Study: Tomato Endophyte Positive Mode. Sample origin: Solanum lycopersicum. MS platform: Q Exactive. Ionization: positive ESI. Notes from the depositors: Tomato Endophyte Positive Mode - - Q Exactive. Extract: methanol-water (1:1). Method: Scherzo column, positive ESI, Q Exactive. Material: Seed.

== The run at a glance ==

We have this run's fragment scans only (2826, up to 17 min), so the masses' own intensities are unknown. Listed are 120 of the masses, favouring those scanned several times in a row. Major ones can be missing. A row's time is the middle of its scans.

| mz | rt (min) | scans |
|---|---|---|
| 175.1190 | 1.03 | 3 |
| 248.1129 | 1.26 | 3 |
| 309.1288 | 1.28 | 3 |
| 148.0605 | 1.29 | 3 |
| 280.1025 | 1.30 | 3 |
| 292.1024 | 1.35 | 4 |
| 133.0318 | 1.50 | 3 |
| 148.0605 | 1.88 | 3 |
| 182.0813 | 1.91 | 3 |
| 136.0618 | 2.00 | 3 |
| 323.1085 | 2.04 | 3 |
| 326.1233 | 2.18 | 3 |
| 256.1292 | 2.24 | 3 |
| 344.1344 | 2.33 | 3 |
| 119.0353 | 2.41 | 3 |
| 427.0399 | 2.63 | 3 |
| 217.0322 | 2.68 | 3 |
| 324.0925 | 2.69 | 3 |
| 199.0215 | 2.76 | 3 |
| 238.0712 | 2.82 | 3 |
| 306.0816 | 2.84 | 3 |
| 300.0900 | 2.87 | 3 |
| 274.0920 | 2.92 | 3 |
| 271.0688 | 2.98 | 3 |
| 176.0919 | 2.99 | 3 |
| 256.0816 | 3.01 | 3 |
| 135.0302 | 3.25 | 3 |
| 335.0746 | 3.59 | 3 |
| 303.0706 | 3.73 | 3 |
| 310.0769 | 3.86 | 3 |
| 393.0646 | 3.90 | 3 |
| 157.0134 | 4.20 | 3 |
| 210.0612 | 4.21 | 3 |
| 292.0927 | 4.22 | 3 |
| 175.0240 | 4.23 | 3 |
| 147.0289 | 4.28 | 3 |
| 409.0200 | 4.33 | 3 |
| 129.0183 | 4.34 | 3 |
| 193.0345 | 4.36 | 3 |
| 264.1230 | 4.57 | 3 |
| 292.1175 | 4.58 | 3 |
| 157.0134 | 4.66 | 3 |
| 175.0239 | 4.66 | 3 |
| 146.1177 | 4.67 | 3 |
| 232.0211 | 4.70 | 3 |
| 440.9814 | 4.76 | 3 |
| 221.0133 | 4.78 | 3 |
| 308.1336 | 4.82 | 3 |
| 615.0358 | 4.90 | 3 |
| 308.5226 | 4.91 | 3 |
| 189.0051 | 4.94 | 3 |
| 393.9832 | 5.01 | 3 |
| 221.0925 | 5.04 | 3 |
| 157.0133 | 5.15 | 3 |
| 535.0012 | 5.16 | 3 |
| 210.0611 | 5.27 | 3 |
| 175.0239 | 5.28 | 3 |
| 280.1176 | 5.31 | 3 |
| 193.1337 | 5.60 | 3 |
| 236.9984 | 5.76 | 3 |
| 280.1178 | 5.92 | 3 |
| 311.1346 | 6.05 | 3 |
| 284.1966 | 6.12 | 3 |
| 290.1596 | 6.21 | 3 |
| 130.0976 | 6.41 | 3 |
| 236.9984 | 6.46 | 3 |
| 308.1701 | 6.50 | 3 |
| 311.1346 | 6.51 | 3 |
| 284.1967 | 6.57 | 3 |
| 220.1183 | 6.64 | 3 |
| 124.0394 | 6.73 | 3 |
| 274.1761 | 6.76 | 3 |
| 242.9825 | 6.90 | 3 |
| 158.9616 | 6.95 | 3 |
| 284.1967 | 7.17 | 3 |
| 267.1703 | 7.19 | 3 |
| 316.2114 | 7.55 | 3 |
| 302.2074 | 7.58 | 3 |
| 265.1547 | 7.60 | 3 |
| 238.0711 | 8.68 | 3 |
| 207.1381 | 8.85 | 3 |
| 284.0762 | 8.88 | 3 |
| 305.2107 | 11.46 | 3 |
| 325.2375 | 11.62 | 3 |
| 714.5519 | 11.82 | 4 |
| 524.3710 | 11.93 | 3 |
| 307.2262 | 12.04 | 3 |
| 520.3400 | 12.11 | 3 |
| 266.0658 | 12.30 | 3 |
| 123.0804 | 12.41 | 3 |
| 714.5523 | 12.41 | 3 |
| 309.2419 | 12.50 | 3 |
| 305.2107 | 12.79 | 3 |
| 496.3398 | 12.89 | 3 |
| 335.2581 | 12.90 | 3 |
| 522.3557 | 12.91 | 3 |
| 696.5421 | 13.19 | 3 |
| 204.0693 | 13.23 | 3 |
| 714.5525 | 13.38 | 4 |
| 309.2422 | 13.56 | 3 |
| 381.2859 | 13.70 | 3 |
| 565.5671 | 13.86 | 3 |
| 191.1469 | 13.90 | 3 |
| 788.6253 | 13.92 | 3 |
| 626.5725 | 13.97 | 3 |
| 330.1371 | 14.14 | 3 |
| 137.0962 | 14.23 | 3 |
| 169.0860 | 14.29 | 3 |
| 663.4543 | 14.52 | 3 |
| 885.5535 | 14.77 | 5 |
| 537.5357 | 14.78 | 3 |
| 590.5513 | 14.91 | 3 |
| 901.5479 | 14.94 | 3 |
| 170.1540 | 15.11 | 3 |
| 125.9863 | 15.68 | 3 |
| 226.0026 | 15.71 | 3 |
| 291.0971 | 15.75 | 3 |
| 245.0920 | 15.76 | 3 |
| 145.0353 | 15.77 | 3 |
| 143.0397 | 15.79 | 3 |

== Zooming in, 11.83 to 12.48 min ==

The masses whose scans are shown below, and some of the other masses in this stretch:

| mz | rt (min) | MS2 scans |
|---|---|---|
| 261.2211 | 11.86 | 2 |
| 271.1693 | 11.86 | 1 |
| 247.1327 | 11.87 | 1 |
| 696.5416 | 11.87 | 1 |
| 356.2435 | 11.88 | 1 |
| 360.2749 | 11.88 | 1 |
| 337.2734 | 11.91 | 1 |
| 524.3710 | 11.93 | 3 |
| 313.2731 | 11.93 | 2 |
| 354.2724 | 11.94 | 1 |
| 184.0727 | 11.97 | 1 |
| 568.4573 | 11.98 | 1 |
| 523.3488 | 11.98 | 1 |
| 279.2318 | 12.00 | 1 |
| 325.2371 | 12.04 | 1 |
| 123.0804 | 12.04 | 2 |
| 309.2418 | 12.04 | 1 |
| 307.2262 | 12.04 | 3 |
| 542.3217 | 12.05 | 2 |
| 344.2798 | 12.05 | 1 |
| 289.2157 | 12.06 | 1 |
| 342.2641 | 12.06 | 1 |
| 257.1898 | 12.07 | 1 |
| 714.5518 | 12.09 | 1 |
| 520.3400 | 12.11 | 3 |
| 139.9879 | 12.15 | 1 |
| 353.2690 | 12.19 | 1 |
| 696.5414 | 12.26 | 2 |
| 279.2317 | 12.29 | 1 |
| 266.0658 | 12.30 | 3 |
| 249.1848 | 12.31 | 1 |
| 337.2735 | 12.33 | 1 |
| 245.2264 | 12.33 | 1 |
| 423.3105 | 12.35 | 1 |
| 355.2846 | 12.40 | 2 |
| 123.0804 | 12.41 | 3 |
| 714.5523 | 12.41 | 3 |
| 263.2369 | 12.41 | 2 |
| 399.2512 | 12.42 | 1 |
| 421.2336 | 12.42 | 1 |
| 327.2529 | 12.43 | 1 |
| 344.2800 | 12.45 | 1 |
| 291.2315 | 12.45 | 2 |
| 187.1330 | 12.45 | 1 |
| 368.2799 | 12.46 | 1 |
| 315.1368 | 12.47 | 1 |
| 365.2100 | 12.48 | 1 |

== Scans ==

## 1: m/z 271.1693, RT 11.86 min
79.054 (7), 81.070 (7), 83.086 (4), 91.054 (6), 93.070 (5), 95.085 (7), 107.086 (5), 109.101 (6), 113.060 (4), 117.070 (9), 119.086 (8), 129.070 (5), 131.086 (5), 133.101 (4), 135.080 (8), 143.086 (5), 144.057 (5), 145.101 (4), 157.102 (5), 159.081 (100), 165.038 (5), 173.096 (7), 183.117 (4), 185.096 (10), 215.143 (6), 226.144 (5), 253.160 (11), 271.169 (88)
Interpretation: The ion is C18H23O2+. (p = 1.00).
Peaks: 271.169 precursor; 253.160 C18H21O+ loss of H2O; 215.143 C15H19O+ loss of C3H4O; 185.096 C13H13O+ loss of C5H10O; 183.117 C14H15+ loss of C4H8O2; 173.096 C12H13O+ loss of C6H10O; 159.081 C11H11O+; 157.102 C12H13+; 143.086 C11H11+; 135.080 C9H11O+; 131.086 C10H11+; 129.070 C10H9+; 119.086 C9H11+; 117.070 C9H9+; 113.060 C6H9O2+; 109.101 C8H13+; 107.086 C8H11+; 95.085 C7H11+; 93.070 C7H9+; 91.054 C7H7+; 83.086 C6H11+; 81.070 C6H9+; 79.054 C6H7+

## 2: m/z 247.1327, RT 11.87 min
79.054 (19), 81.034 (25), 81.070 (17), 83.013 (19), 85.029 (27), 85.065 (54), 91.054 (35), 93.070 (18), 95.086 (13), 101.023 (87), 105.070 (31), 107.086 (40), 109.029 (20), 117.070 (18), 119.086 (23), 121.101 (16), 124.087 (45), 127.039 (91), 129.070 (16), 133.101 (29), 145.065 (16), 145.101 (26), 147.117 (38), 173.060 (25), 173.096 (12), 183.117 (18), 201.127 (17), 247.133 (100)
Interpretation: The ion is C15H19O3+. (p = 0.99).
Peaks: 247.133 precursor; 201.127 C14H17O+ loss of CH2O2; 183.117 C14H15+ loss of CH2O2 + H2O; 173.096 C12H13O+ loss of C3H6O2; 173.060 C11H9O2+ loss of C4H10O; 147.117 C11H15+; 145.101 C11H13+; 145.065 C10H9O+; 133.101 C10H13+; 129.070 C10H9+; 127.039 C6H7O3+; 121.101 C9H13+; 119.086 C9H11+; 117.070 C9H9+; 109.029 C6H5O2+; 107.086 C8H11+; 105.070 C8H9+; 101.023 C4H5O3+; 95.086 C7H11+; 93.070 C7H9+; 91.054 C7H7+; 85.065 C5H9O+; 85.029 C4H5O2+; 83.013 C4H3O2+; 81.070 C6H9+; 81.034 C5H5O+; 79.054 C6H7+

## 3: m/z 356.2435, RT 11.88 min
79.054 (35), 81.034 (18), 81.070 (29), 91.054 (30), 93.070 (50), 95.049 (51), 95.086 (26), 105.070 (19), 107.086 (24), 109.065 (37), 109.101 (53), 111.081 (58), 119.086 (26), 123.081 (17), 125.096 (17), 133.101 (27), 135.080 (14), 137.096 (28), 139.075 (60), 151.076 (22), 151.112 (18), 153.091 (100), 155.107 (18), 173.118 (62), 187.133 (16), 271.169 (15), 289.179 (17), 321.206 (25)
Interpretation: The ion is C19H34NO5+. (p = 1.00).
Peaks: 321.206 C19H29O4+ loss of H2O + NH3; 271.169 C18H23O2+; 187.133 C10H19O3+; 173.118 C9H17O3+; 155.107 C9H15O2+; 153.091 C9H13O2+; 151.112 C10H15O+; 151.076 C9H11O2+; 139.075 C8H11O2+; 137.096 C9H13O+; 135.080 C9H11O+; 133.101 C10H13+; 125.096 C8H13O+; 123.081 C8H11O+; 119.086 C9H11+; 111.081 C7H11O+; 109.101 C8H13+; 109.065 C7H9O+; 107.086 C8H11+; 105.070 C8H9+; 95.086 C7H11+; 95.049 C6H7O+; 93.070 C7H9+; 91.054 C7H7+; 81.070 C6H9+; 81.034 C5H5O+; 79.054 C6H7+

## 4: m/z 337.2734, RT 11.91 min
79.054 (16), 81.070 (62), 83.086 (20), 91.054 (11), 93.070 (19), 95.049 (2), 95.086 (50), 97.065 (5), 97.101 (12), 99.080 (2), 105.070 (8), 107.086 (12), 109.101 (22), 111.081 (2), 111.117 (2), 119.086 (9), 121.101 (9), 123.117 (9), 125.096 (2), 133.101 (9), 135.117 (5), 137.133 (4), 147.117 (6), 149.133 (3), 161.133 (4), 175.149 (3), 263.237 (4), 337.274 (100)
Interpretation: The ion is C21H37O3+. May be an in-source fragment. (p = 1.00).
Peaks: 337.274 precursor; 263.237 C18H31O+ loss of C3H6O2; 175.149 C13H19+; 161.133 C12H17+; 149.133 C11H17+; 147.117 C11H15+; 137.133 C10H17+; 135.117 C10H15+; 133.101 C10H13+; 123.117 C9H15+; 121.101 C9H13+; 119.086 C9H11+; 109.101 C8H13+; 107.086 C8H11+; 105.070 C8H9+; 97.101 C7H13+; 97.065 C6H9O+; 95.086 C7H11+; 93.070 C7H9+; 91.054 C7H7+; 83.086 C6H11+; 81.070 C6H9+; 79.054 C6H7+

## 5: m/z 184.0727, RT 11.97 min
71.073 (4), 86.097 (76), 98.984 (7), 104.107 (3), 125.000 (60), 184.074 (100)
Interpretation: The ion is C5H15NO4P+. May be an in-source fragment. (p = 1.00).
Peaks: 184.074 precursor; 125.000 C2H6O4P+ loss of C3H9N; 98.984 H4O4P+ loss of C5H11N; 86.097 C5H12N+ loss of H3PO4

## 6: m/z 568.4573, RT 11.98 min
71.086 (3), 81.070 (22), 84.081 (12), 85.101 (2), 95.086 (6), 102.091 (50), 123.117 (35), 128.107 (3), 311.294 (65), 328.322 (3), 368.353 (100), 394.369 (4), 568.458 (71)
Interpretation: The ion is C33H62NO6+. (p = 0.99). Likely class: Fatty Acyls.
Peaks: 568.458 precursor; 368.353 C23H46NO2+; 311.294 C20H39O2+; 123.117 C9H15+; 102.091 C5H12NO+; 95.086 C7H11+; 84.081 C5H10N+; 81.070 C6H9+

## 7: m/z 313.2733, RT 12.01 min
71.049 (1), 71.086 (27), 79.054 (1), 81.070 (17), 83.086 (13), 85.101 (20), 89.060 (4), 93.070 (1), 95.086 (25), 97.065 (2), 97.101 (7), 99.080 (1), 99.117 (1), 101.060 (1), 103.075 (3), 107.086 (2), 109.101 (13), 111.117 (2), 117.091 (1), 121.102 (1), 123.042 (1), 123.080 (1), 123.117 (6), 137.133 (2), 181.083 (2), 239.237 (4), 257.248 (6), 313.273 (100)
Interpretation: The ion is C19H37O3+. (p = 1.00). Likely class: Glycerolipids.
Peaks: 313.273 precursor; 257.248 C16H33O2+ loss of C3H4O; 239.237 C16H31O+ loss of C3H6O2; 137.133 C10H17+; 123.117 C9H15+; 121.102 C9H13+; 111.117 C8H15+; 109.101 C8H13+; 107.086 C8H11+; 103.075 C5H11O2+; 99.080 C6H11O+; 97.101 C7H13+; 97.065 C6H9O+; 95.086 C7H11+; 93.070 C7H9+; 85.101 C6H13+; 83.086 C6H11+; 81.070 C6H9+; 79.054 C6H7+; 71.086 C5H11+

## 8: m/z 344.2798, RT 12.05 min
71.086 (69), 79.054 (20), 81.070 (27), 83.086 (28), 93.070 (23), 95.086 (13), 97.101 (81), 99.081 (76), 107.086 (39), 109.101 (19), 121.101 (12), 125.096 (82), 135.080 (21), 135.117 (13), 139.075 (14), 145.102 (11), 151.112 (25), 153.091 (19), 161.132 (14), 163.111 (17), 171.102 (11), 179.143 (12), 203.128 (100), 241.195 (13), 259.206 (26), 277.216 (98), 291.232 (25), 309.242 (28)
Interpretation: The ion is C19H38NO4+. (p = 0.97). Likely class: Fatty Acyls.
Peaks: 309.242 C19H33O3+ loss of H2O + NH3; 291.232 C19H31O2+ loss of 2 H2O + NH3; 277.216 C18H29O2+; 259.206 C18H27O+; 241.195 C18H25+; 203.128 C10H19O4+; 179.143 C12H19O+; 171.102 C9H15O3+; 163.111 C11H15O+; 161.132 C12H17+; 153.091 C9H13O2+; 151.112 C10H15O+; 145.102 C11H13+; 139.075 C8H11O2+; 135.117 C10H15+; 135.080 C9H11O+; 125.096 C8H13O+; 121.101 C9H13+; 109.101 C8H13+; 107.086 C8H11+; 99.081 C6H11O+; 97.101 C7H13+; 95.086 C7H11+; 93.070 C7H9+; 83.086 C6H11+; 81.070 C6H9+; 79.054 C6H7+; 71.086 C5H11+

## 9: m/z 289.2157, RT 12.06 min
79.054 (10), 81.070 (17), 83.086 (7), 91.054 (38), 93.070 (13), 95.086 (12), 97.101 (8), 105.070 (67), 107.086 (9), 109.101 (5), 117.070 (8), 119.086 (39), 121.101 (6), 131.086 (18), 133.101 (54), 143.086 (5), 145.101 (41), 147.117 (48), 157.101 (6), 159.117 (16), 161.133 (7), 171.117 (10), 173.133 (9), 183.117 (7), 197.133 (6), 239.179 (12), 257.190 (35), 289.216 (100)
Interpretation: The ion is C19H29O2+. (p = 1.00).
Peaks: 289.216 precursor; 257.190 C18H25O+ loss of CH4O; 239.179 C18H23+; 173.133 C13H17+; 171.117 C13H15+; 161.133 C12H17+; 159.117 C12H15+; 157.101 C12H13+; 147.117 C11H15+; 145.101 C11H13+; 143.086 C11H11+; 133.101 C10H13+; 131.086 C10H11+; 121.101 C9H13+; 119.086 C9H11+; 117.070 C9H9+; 109.101 C8H13+; 107.086 C8H11+; 105.070 C8H9+; 97.101 C7H13+; 95.086 C7H11+; 93.070 C7H9+; 91.054 C7H7+; 83.086 C6H11+; 81.070 C6H9+; 79.054 C6H7+

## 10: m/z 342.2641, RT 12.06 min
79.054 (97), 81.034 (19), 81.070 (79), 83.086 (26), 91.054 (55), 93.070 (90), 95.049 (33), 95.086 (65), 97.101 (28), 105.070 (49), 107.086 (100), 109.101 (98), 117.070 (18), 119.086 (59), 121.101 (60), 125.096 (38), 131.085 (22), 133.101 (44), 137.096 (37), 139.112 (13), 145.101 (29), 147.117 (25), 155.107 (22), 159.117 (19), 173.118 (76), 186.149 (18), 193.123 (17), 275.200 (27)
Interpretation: Ion C19H36NO4+, likely [M+NH4]+ of C19H32O4; structure open. (p = 0.92).
Peaks: 275.200 C18H27O2+; 186.149 C10H20NO2+; 173.118 C9H17O3+; 159.117 C12H15+; 155.107 C9H15O2+; 147.117 C11H15+; 145.101 C11H13+; 139.112 C9H15O+; 137.096 C9H13O+; 133.101 C10H13+; 131.085 C10H11+; 125.096 C8H13O+; 121.101 C9H13+; 119.086 C9H11+; 117.070 C9H9+; 109.101 C8H13+; 107.086 C8H11+; 105.070 C8H9+; 97.101 C7H13+; 95.086 C7H11+; 95.049 C6H7O+; 93.070 C7H9+; 91.054 C7H7+; 83.086 C6H11+; 81.070 C6H9+; 81.034 C5H5O+; 79.054 C6H7+

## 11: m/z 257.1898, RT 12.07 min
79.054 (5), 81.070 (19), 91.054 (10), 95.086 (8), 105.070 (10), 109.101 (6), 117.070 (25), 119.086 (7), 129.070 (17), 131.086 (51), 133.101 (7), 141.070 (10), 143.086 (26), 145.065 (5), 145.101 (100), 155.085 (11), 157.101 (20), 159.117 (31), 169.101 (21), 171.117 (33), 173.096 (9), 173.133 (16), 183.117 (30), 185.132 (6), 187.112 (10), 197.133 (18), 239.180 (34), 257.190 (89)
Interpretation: The ion is C18H25O+. (p = 1.00).
Peaks: 257.190 precursor; 239.180 C18H23+ loss of H2O; 197.133 C15H17+ loss of C3H8O; 187.112 C13H15O+ loss of C5H10; 185.132 C14H17+ loss of C4H8O; 183.117 C14H15+ loss of C4H10O; 173.133 C13H17+ loss of C5H8O; 173.096 C12H13O+ loss of C6H12; 171.117 C13H15+ loss of C5H10O; 169.101 C13H13+ loss of C5H12O; 159.117 C12H15+ loss of C6H10O; 157.101 C12H13+; 155.085 C12H11+; 145.101 C11H13+; 145.065 C10H9O+; 143.086 C11H11+; 141.070 C11H9+; 133.101 C10H13+; 131.086 C10H11+; 129.070 C10H9+; 119.086 C9H11+; 117.070 C9H9+; 109.101 C8H13+; 105.070 C8H9+; 95.086 C7H11+; 91.054 C7H7+; 81.070 C6H9+; 79.054 C6H7+

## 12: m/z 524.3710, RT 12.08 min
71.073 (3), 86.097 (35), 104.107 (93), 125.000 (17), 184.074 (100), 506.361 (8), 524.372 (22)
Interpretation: lysophosphatidylcholine; LPC 18:0; C26H54NO7P; [M+H]+. The spectrum gives chain length, not branching or attachment site.
Peaks: 524.372 precursor; 506.361 C26H53NO6P+ loss of H2O; 184.074 C5H15NO4P+; 125.000 C2H6O4P+; 104.107 C5H14NO+; 86.097 C5H12N+

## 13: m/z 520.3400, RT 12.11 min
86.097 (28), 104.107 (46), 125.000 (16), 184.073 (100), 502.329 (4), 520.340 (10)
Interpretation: lysophosphatidylcholine; LPC 18:2; C26H50NO7P; [M+H]+. Double-bond position and branching are not determined.
Peaks: 520.340 precursor; 502.329 C26H49NO6P+ loss of H2O; 184.073 C5H15NO4P+; 125.000 C2H6O4P+; 104.107 C5H14NO+; 86.097 C5H12N+

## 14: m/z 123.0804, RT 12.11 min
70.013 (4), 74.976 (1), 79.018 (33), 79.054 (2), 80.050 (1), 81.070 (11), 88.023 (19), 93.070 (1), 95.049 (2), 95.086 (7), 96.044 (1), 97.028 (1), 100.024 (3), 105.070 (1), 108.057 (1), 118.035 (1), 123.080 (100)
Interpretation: Ion C8H11O+, likely [M+H]+ of C8H10O; structure open. (p = 1.00).
Peaks: 123.080 precursor; 105.070 C8H9+ loss of H2O; 95.086 C7H11+ loss of CO; 95.049 C6H7O+ loss of C2H4; 81.070 C6H9+ loss of C2H2O; 79.054 C6H7+ loss of C2H4O; 79.018 C5H3O+ loss of C3H8
Ranked candidates for C8H10O [M+H]+: 4-Ethylphenol, CCc1ccc(O)cc1: 13%; 1-Phenylethanol, CC(O)c1ccccc1: 5%; 2-Methylbenzyl alcohol, Cc1ccccc1CO: 4%; 2,6-Xylenol, Cc1cccc(C)c1O: 3%; something else: 75%

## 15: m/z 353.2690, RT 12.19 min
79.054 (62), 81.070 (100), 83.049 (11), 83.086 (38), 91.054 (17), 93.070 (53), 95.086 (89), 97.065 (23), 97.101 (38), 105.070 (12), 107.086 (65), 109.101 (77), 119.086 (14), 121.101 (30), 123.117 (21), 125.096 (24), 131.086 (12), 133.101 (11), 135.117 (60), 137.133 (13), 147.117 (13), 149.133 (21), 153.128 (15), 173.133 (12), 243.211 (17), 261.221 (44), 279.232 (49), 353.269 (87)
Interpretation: The ion is C21H37O4+. (p = 1.00).
Peaks: 353.269 precursor; 279.232 C18H31O2+ loss of C3H6O2; 261.221 C18H29O+ loss of C3H8O3; 243.211 C18H27+; 173.133 C13H17+; 153.128 C10H17O+; 149.133 C11H17+; 147.117 C11H15+; 137.133 C10H17+; 135.117 C10H15+; 133.101 C10H13+; 131.086 C10H11+; 125.096 C8H13O+; 123.117 C9H15+; 121.101 C9H13+; 119.086 C9H11+; 109.101 C8H13+; 107.086 C8H11+; 105.070 C8H9+; 97.101 C7H13+; 97.065 C6H9O+; 95.086 C7H11+; 93.070 C7H9+; 91.054 C7H7+; 83.086 C6H11+; 83.049 C5H7O+; 81.070 C6H9+; 79.054 C6H7+

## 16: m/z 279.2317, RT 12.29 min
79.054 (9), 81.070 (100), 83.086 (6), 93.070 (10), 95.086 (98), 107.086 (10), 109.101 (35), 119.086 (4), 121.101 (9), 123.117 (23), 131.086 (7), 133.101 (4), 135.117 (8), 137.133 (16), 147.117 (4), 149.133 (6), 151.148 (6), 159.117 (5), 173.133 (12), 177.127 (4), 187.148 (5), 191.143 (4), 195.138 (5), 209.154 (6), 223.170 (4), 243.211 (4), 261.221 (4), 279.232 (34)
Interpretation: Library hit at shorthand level: FA 18:3 | C18H30O2 | [M+H]+. (fatty acid).
Peaks: 279.232 precursor; 261.221 C18H29O+ loss of H2O; 243.211 C18H27+ loss of 2 H2O; 223.170 C14H23O2+ loss of C4H8; 209.154 C13H21O2+ loss of C5H10; 195.138 C12H19O2+ loss of C6H12; 191.143 C13H19O+ loss of C5H12O; 177.127 C12H17O+; 151.148 C11H19+; 149.133 C11H17+; 147.117 C11H15+; 137.133 C10H17+; 135.117 C10H15+; 133.101 C10H13+; 131.086 C10H11+; 123.117 C9H15+; 121.101 C9H13+; 119.086 C9H11+; 109.101 C8H13+; 107.086 C8H11+; 95.086 C7H11+; 93.070 C7H9+; 83.086 C6H11+; 81.070 C6H9+; 79.054 C6H7+

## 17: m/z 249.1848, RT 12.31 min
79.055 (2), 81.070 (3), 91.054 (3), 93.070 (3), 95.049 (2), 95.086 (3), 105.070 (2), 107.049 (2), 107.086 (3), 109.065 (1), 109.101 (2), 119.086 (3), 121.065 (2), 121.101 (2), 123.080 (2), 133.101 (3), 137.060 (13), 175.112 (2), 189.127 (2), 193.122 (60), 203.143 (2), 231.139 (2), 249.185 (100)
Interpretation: Ion C16H25O2+, likely [M+H]+ of C16H24O2; structure open. (p = 0.90).
Peaks: 249.185 precursor; 193.122 C12H17O2+ loss of C4H8; 137.060 C8H9O2+; 133.101 C10H13+; 119.086 C9H11+; 109.101 C8H13+; 107.086 C8H11+; 95.086 C7H11+; 93.070 C7H9+; 91.054 C7H7+; 81.070 C6H9+; 79.055 C6H7+

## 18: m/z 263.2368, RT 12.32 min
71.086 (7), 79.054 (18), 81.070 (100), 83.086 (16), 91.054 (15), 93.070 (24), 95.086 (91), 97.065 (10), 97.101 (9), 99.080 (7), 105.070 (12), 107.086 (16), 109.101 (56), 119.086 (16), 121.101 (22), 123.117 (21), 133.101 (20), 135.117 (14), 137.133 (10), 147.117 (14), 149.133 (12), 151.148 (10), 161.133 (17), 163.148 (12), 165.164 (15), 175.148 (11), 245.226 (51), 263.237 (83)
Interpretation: The ion is C18H31O+. (p = 1.00). Likely class: Fatty Acyls.
Peaks: 263.237 precursor; 245.226 C18H29+ loss of H2O; 175.148 C13H19+ loss of C5H12O; 165.164 C12H21+ loss of C6H10O; 163.148 C12H19+; 161.133 C12H17+; 151.148 C11H19+; 149.133 C11H17+; 147.117 C11H15+; 137.133 C10H17+; 135.117 C10H15+; 133.101 C10H13+; 123.117 C9H15+; 121.101 C9H13+; 119.086 C9H11+; 109.101 C8H13+; 107.086 C8H11+; 105.070 C8H9+; 99.080 C6H11O+; 97.101 C7H13+; 97.065 C6H9O+; 95.086 C7H11+; 93.070 C7H9+; 91.054 C7H7+; 83.086 C6H11+; 81.070 C6H9+; 79.054 C6H7+; 71.086 C5H11+

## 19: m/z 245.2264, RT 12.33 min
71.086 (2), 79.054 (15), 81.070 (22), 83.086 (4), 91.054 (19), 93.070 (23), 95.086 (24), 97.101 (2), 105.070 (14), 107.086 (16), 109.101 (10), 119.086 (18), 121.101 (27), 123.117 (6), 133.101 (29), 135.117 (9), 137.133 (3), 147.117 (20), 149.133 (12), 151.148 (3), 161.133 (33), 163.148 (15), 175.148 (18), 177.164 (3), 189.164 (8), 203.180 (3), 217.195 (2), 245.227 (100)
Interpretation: The ion is C18H29+. (p = 1.00).
Peaks: 245.227 precursor; 217.195 C16H25+ loss of C2H4; 203.180 C15H23+ loss of C3H6; 189.164 C14H21+ loss of C4H8; 177.164 C13H21+ loss of C5H8; 175.148 C13H19+ loss of C5H10; 163.148 C12H19+ loss of C6H10; 161.133 C12H17+ loss of C6H12; 151.148 C11H19+ loss of C7H10; 149.133 C11H17+ loss of C7H12; 147.117 C11H15+ loss of C7H14; 137.133 C10H17+; 135.117 C10H15+; 133.101 C10H13+; 123.117 C9H15+; 121.101 C9H13+; 119.086 C9H11+; 109.101 C8H13+; 107.086 C8H11+; 105.070 C8H9+; 97.101 C7H13+; 95.086 C7H11+; 93.070 C7H9+; 91.054 C7H7+; 83.086 C6H11+; 81.070 C6H9+; 79.054 C6H7+; 71.086 C5H11+

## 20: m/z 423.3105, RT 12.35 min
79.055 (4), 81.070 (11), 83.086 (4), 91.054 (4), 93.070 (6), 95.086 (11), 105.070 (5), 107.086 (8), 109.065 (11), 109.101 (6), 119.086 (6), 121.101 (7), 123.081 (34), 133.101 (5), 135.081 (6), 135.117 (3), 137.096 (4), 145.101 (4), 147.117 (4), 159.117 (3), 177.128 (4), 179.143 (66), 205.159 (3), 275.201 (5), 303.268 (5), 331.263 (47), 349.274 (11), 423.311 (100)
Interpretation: The ion is C25H43O5+. (p = 0.97).
Peaks: 423.311 precursor; 349.274 C22H37O3+ loss of C3H6O2; 331.263 C22H35O2+ loss of C3H8O3; 303.268 C21H35O+; 275.201 C18H27O2+; 205.159 C14H21O+; 179.143 C12H19O+; 177.128 C12H17O+; 159.117 C12H15+; 147.117 C11H15+; 145.101 C11H13+; 137.096 C9H13O+; 135.117 C10H15+; 135.081 C9H11O+; 133.101 C10H13+; 123.081 C8H11O+; 121.101 C9H13+; 119.086 C9H11+; 109.101 C8H13+; 109.065 C7H9O+; 107.086 C8H11+; 105.070 C8H9+; 95.086 C7H11+; 93.070 C7H9+; 91.054 C7H7+; 83.086 C6H11+; 81.070 C6H9+; 79.055 C6H7+

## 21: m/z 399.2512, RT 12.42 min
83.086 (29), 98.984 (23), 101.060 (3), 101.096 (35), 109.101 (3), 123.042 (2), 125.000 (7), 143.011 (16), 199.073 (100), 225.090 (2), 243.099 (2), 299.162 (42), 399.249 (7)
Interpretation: Tentative: Tri(butoxyethyl)phosphate (C18H39O7P, [M+H]+), CCCCOCCOP(=O)(OCCOCCCC)OCCOCCCC, or a close isomer. (Organic acids and derivatives / Organic phosphoric acids and derivatives).
Peaks: 399.249 precursor; 299.162 C12H28O6P+; 243.099 C8H20O6P+; 199.073 C6H16O5P+; 143.011 C2H8O5P+; 125.000 C2H6O4P+; 101.096 C6H13O+; 98.984 H4O4P+; 83.086 C6H11+

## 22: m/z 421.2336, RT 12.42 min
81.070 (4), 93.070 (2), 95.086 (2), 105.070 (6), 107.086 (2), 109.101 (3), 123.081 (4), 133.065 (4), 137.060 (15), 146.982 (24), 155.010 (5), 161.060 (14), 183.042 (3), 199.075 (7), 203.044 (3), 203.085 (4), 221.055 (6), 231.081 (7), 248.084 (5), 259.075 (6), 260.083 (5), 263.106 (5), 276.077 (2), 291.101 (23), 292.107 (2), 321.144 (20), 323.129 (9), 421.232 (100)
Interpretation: Comes out with scan 21, and the two masses fit one molecule, C18H39O7P, as [M+H]+ there and [M+Na]+ here. Likely Tri(butoxyethyl)phosphate, CCCCOCCOP(=O)(OCCOCCCC)OCCOCCCC (C18H39O7P, [M+Na]+). (p = 0.75). Likely class: Organic phosphoric acids and derivatives. This scan alone may not settle the call.
Peaks: 421.232 precursor; 321.144 C12H27NaO6P+; 221.055 C6H15NaO5P+; 203.044 C6H13NaO4P+; 161.060 C10H9O2+; 146.982 C2H5NaO4P+; 137.060 C8H9O2+; 133.065 C9H9O+; 123.081 C8H11O+; 109.101 C8H13+; 107.086 C8H11+; 105.070 C8H9+; 95.086 C7H11+; 93.070 C7H9+; 81.070 C6H9+
Ranked candidates for C18H39O7P [M+Na]+: Tri(butoxyethyl)phosphate, CCCCOCCOP(=O)(OCCOCCCC)OCCOCCCC: 78%; tris[2-(2-methylpropoxy)ethyl] phosphate, CC(C)COCCOP(=O)(OCCOCC(C)C)OCCOCC(C)C: 6%; something else: 16%

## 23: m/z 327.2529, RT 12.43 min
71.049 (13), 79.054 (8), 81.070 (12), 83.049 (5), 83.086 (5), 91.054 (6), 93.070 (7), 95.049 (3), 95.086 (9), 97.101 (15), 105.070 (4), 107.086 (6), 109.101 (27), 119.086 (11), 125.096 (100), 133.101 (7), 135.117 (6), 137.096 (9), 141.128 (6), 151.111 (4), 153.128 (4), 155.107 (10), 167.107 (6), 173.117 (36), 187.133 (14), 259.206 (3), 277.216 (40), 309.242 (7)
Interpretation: A weak lead: FA 18:2;O2 methyl ester, C19H34O4, [M+H]+. (p = 0.51).
Peaks: 309.242 C19H33O3+ loss of H2O; 277.216 C18H29O2+; 187.133 C10H19O3+; 173.117 C9H17O3+; 167.107 C10H15O2+; 155.107 C9H15O2+; 153.128 C10H17O+; 151.111 C10H15O+; 141.128 C9H17O+; 137.096 C9H13O+; 135.117 C10H15+; 133.101 C10H13+; 125.096 C8H13O+; 119.086 C9H11+; 109.101 C8H13+; 107.086 C8H11+; 105.070 C8H9+; 97.101 C7H13+; 95.086 C7H11+; 93.070 C7H9+; 91.054 C7H7+; 83.086 C6H11+; 83.049 C5H7O+; 81.070 C6H9+; 79.054 C6H7+; 71.049 C4H7O+

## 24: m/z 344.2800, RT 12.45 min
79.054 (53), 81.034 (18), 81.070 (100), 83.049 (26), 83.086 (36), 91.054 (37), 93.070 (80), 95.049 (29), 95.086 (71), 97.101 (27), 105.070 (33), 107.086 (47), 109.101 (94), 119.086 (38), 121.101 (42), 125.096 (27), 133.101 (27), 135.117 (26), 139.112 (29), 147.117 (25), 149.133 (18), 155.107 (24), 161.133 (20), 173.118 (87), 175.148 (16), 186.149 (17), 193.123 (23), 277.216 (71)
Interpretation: Elutes with scan 23, and the two masses fit one molecule, C19H34O4, as [M+H]+ there and [M+NH4]+ here. That would make the ion C19H38NO4+.
Peaks: 277.216 C18H29O2+; 186.149 C10H20NO2+; 175.148 C13H19+; 173.118 C9H17O3+; 161.133 C12H17+; 155.107 C9H15O2+; 149.133 C11H17+; 147.117 C11H15+; 139.112 C9H15O+; 135.117 C10H15+; 133.101 C10H13+; 125.096 C8H13O+; 121.101 C9H13+; 119.086 C9H11+; 109.101 C8H13+; 107.086 C8H11+; 105.070 C8H9+; 97.101 C7H13+; 95.086 C7H11+; 95.049 C6H7O+; 93.070 C7H9+; 91.054 C7H7+; 83.086 C6H11+; 83.049 C5H7O+; 81.070 C6H9+; 81.034 C5H5O+; 79.054 C6H7+

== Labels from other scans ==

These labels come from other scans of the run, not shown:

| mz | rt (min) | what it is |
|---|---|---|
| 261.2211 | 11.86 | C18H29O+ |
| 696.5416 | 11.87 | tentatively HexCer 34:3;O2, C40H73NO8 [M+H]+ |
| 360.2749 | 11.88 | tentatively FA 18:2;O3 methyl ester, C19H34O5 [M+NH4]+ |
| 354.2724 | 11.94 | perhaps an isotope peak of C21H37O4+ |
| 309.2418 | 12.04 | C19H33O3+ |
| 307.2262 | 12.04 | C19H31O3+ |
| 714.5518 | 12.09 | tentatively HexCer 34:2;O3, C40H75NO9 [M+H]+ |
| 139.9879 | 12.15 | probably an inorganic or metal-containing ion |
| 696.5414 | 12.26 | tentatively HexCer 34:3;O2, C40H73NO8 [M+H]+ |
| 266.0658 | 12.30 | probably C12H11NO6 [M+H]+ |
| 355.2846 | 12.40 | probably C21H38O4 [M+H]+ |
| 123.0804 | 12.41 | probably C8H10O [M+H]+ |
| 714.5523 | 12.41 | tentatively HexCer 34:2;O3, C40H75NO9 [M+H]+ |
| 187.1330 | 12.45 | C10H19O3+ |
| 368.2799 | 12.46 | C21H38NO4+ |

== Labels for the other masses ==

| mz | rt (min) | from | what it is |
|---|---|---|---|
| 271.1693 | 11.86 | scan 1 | C18H23O2+ |
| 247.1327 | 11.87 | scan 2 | C15H19O3+ |
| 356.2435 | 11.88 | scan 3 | C19H34NO5+ |
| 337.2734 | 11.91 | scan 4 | C21H37O3+ |
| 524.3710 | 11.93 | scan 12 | LPC 18:0, C26H54NO7P [M+H]+ |
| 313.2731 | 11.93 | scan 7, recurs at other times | C19H37O3+ (perhaps background, or a peak's tail) |
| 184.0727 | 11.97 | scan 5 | C5H15NO4P+ |
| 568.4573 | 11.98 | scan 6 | C33H62NO6+ |
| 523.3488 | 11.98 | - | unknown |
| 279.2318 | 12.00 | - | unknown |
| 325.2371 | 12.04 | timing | probably [M+H]+ of the molecule that gives 342.2641 (C19H32O4) |
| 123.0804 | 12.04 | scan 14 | probably C8H10O [M+H]+ |
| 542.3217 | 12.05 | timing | probably [M+Na]+ of the molecule that gives 520.3400 (LPC 18:2) |
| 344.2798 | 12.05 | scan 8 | C19H38NO4+ |
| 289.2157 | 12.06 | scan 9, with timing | probably [M+H-2H2O]+ of the molecule that gives 342.2641 (C19H32O4) |
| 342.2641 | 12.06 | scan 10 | probably C19H32O4 [M+NH4]+ |
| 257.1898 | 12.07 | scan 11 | C18H25O+ |
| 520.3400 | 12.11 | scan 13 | LPC 18:2, C26H50NO7P [M+H]+ |
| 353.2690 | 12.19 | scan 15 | C21H37O4+ |
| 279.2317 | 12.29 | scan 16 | putatively FA 18:3, C18H30O2 [M+H]+ |
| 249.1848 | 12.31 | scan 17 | probably C16H24O2 [M+H]+ |
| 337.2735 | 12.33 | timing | probably [M+H-H2O]+ of the molecule that gives 355.2846 (C21H38O4) |
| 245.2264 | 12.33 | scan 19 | C18H29+ |
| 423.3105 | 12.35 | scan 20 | C25H43O5+ |
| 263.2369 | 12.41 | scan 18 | C18H31O+ |
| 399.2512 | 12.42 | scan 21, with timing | probably [M+H]+ of the molecule that gives 421.2336 (likely Tri(butoxyethyl)phosphate), usually a lab contaminant |
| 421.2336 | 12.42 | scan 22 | likely Tri(butoxyethyl)phosphate, C18H39O7P [M+Na]+, usually a lab contaminant |
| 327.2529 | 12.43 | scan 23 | tentatively FA 18:2;O2 methyl ester, C19H34O4 [M+H]+ |
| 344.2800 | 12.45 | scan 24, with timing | probably [M+NH4]+ of the molecule that gives 327.2529 (tentatively FA 18:2;O2 methyl ester) |
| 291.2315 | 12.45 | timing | probably [M+H-2H2O]+ of the molecule that gives 327.2529 (tentatively FA 18:2;O2 methyl ester) |
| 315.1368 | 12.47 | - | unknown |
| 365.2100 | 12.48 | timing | probably [M+K]+ of the molecule that gives 327.2529 (tentatively FA 18:2;O2 methyl ester) |

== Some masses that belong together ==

- At 12.06 min, 3 masses probably come from one molecule, C19H32O4: 342.2641 [M+NH4]+, 325.2371 [M+H]+ and 289.2157 [M+H-2H2O]+.
- At 12.11 min, 2 masses probably come from one molecule, LPC 18:2 (C26H50NO7P): 520.3400 [M+H]+ and 542.3217 [M+Na]+.
- At 12.40 min, 2 masses probably come from one molecule, C21H38O4: 355.2846 [M+H]+ and 337.2735 [M+H-H2O]+.
- At 12.42 min, 2 masses probably come from one molecule, likely Tri(butoxyethyl)phosphate (C18H39O7P), usually a lab contaminant: 421.2336 [M+Na]+ and 399.2512 [M+H]+.
- At 12.43 min, 4 masses probably come from one molecule, tentatively FA 18:2;O2 methyl ester (C19H34O4): 327.2529 [M+H]+, 344.2800 [M+NH4]+, 365.2100 [M+K]+ and 291.2315 [M+H-2H2O]+.